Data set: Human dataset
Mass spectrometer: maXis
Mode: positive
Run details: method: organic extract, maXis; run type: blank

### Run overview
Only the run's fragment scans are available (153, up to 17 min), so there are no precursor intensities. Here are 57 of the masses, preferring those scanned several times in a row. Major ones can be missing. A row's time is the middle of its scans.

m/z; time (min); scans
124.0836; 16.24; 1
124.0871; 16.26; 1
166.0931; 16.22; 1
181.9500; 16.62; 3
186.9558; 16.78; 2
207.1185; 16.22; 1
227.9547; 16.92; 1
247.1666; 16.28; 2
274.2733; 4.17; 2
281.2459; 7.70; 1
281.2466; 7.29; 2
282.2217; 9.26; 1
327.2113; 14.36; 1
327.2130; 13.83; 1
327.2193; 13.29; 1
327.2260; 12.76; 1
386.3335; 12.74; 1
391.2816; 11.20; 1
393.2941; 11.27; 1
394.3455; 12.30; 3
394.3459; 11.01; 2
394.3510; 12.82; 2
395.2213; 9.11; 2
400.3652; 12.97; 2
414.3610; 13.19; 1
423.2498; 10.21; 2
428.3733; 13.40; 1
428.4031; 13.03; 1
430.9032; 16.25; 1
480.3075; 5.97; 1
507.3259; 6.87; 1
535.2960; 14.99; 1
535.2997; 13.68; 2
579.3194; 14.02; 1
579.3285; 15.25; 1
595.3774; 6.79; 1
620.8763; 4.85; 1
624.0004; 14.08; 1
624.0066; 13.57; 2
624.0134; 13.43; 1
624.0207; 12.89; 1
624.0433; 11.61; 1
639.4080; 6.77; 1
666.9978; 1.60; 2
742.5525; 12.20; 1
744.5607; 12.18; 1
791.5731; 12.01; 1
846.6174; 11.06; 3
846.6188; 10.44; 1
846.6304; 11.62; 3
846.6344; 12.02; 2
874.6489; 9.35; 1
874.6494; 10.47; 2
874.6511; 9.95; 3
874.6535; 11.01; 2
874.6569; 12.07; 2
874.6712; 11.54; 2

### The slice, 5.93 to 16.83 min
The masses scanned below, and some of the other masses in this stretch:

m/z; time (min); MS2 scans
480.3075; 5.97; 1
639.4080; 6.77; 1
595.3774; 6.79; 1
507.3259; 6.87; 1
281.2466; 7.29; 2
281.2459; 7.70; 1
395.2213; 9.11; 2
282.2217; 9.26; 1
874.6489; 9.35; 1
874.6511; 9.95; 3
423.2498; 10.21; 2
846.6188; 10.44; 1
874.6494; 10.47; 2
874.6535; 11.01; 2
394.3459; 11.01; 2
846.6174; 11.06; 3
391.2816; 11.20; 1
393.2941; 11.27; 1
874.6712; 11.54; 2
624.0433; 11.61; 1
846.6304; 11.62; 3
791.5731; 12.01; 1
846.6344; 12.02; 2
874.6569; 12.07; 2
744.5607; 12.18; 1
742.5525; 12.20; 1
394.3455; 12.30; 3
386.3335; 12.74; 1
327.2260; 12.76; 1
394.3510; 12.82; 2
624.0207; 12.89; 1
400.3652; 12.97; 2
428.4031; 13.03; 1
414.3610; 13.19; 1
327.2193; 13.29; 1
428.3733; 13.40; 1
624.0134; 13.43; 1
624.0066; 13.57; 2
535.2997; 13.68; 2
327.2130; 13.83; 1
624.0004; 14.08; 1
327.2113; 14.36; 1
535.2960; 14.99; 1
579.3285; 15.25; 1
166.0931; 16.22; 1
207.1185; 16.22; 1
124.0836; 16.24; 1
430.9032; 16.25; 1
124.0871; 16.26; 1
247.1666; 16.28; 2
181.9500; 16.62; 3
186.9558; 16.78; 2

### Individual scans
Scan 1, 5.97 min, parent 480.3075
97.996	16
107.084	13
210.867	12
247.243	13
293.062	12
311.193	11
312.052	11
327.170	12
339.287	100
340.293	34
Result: [M+H]+ of LPE 18:1, C23H46NO7P (rule-based lipid annotation). The chain is known only by its carbons and double bonds.
Peaks: 107.084 C8H11+; 247.243 C18H31+; 339.287 C21H39O3+

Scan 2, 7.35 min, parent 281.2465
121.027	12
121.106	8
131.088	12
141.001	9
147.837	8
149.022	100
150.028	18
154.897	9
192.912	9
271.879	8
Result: Best ion formula, uncertain: C18H33O2+. This scan alone may not settle the call. Much of the strong signal is not assigned to this ion.

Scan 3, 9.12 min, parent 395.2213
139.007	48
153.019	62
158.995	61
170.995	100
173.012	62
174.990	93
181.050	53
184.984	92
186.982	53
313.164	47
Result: Reads as metal adduct ion. This scan alone may not settle the call.

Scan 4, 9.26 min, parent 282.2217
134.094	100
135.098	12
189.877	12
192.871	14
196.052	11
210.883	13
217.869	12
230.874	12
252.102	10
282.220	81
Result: Best ion formula, uncertain: C20H28N+. Much of the strong signal is not assigned to this ion.

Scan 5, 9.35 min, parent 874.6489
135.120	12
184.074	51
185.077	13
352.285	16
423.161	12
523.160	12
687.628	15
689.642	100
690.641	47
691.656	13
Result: phosphatidylserine; PS 42:1; C48H92NO10P; [M+H]+.
Peaks: 352.285 C21H38NO3+; 687.628 C45H83O4+; 689.642 C45H85O4+; 691.656 C45H87O4+

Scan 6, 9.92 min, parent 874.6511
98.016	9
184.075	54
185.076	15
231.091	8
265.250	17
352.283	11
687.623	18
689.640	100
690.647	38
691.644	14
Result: Lipid: PS 42:1 (C48H92NO10P, [M+H]+).
Peaks: 265.250 C18H33O+; 352.283 C21H38NO3+; 689.640 C45H85O4+

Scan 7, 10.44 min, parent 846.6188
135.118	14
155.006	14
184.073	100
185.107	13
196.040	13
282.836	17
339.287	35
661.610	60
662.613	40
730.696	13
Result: [M+H]+ of PS 40:1, C46H88NO10P (rule-based lipid annotation).
Peaks: 135.118 C10H15+; 339.287 C21H39O3+; 661.610 C43H81O4+

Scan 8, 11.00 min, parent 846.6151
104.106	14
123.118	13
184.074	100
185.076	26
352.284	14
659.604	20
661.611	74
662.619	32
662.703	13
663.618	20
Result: [M+H]+ of PS 40:1, C46H88NO10P (rule-based lipid annotation).
Peaks: 352.284 C21H38NO3+; 661.611 C43H81O4+; 662.619 C39H85NO4P+

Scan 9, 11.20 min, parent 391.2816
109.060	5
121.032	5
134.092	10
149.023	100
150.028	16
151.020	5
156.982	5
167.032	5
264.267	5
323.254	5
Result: Ion C24H39O4+, likely [M+H]+ of C24H38O4; structure open. Likely class: Benzene and substituted derivatives.
Peaks: 149.023 C8H5O3+

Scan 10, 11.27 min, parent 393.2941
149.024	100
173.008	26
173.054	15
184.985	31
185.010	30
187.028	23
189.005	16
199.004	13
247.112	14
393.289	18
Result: Small ions: 173.054 C6H9N2O4+.

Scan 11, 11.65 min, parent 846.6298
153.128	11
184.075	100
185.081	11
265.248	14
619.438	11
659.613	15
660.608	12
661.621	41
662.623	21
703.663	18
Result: Small ions: 153.128 C10H17O+.

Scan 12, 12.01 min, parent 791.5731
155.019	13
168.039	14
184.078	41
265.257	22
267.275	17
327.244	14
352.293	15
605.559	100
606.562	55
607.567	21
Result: Best ion formula, uncertain: C46H81NO7P+. The selected precursor is its M+1 isotope peak.

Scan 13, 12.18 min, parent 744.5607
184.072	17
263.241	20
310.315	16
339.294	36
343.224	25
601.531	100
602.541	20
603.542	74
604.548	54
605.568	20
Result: Neutral losses: C2H8NO4P to 603.542.

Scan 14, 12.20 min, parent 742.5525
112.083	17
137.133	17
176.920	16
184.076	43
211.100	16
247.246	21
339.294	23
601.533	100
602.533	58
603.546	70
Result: Neutral losses: C2H8NO4P to 601.533. Small ions: 137.133 C10H17+.

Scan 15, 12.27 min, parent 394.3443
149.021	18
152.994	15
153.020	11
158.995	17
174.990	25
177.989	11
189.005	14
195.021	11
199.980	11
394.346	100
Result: Best ion formula, uncertain: C28H44N+. This scan alone may not settle the call. Much of the strong signal is not assigned to this ion.

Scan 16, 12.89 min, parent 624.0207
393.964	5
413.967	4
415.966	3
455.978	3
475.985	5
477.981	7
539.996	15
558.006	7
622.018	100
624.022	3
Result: Reads as inorganic or metal-containing ion. This scan alone may not settle the call.

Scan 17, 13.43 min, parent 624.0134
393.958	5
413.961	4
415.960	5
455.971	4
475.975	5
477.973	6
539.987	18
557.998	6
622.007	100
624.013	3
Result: Reads as inorganic or metal-containing ion.

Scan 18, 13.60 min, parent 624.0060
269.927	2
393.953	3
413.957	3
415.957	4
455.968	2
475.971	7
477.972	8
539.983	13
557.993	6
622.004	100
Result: Reads as inorganic or metal-containing ion.

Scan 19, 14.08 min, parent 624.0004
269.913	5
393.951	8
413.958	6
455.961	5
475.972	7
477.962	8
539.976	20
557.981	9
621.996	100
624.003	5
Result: Reads as inorganic or metal-containing ion.

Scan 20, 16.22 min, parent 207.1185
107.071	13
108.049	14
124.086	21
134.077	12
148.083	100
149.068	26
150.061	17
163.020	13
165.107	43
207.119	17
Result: Neutral losses: C2H2O to 165.107.

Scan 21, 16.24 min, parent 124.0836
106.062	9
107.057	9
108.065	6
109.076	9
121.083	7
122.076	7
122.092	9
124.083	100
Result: Best ion formula, uncertain: C4H11N3Na+. This scan alone may not settle the call.

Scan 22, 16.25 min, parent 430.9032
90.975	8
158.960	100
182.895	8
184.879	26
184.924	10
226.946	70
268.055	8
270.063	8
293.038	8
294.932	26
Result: Unknown.

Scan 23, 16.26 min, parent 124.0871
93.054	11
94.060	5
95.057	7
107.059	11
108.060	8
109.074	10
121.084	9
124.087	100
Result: Ion C6H10N3+, likely [M+H]+ of C6H9N3; structure open.

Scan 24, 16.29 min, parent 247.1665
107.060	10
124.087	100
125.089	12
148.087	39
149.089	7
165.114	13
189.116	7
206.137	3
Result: Comes out with scan 23, and together they fit one molecule, C6H9N3, as [M+H]+ there and [2M+H]+ here. The ion is then C12H19N6+.
Peaks: 107.060 C6H7N2+; 124.087 C6H10N3+; 148.087 C8H10N3+; 165.114 C8H13N4+

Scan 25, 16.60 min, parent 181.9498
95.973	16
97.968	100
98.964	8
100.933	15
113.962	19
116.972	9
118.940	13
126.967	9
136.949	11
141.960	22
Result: Reads as inorganic or metal-containing ion.

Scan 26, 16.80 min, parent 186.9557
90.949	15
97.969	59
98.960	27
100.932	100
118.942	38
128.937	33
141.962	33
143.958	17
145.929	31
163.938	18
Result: Reads as inorganic or metal-containing ion. This scan alone may not settle the call.

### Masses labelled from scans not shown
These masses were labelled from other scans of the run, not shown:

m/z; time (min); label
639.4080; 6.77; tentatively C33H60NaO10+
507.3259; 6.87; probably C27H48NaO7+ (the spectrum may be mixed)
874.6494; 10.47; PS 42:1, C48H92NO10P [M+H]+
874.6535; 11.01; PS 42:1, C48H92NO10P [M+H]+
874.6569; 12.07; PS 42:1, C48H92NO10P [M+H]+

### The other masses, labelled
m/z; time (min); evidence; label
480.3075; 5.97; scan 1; LPE 18:1, C23H46NO7P [M+H]+
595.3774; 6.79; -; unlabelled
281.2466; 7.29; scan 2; tentatively C18H33O2+ (the spectrum may be mixed)
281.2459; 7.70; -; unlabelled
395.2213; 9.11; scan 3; probably a metal adduct ion
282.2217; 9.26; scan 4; tentatively C20H28N+ (the spectrum may be mixed)
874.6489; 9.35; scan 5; PS 42:1, C48H92NO10P [M+H]+
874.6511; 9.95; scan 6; PS 42:1, C48H92NO10P [M+H]+
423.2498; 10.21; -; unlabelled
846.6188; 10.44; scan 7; PS 40:1, C46H88NO10P [M+H]+
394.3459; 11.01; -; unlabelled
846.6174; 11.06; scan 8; PS 40:1, C46H88NO10P [M+H]+
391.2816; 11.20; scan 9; probably C24H38O4 [M+H]+
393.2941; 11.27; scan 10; unlabelled
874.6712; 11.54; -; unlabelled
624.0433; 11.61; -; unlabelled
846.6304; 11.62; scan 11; unlabelled
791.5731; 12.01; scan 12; perhaps an isotope peak of C46H81NO7P+
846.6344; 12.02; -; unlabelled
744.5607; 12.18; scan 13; unlabelled
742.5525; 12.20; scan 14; unlabelled
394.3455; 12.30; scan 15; tentatively C28H44N+ (the spectrum may be mixed)
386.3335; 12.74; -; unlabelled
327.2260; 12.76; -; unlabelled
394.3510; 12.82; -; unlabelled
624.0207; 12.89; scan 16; probably an inorganic or metal-containing ion
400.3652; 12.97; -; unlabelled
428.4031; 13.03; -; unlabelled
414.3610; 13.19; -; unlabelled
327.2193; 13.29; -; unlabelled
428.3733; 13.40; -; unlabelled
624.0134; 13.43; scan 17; probably an inorganic or metal-containing ion
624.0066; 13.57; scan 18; probably an inorganic or metal-containing ion
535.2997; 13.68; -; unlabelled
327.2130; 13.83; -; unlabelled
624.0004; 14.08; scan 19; probably an inorganic or metal-containing ion
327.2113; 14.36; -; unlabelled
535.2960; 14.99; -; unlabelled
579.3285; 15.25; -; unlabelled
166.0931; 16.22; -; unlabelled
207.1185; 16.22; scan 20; unlabelled
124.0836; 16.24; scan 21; tentatively C4H11N3Na+
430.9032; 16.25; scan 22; unlabelled
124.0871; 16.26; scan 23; probably C6H9N3 [M+H]+
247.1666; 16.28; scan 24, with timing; probably [2M+H]+ of the molecule that gives 124.0871 (C6H9N3)
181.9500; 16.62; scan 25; probably an inorganic or metal-containing ion
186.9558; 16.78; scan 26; probably an inorganic or metal-containing ion

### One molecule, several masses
- At 16.26 min, 2 masses probably come from one molecule, C6H9N3: 124.0871 [M+H]+ and 247.1666 [2M+H]+.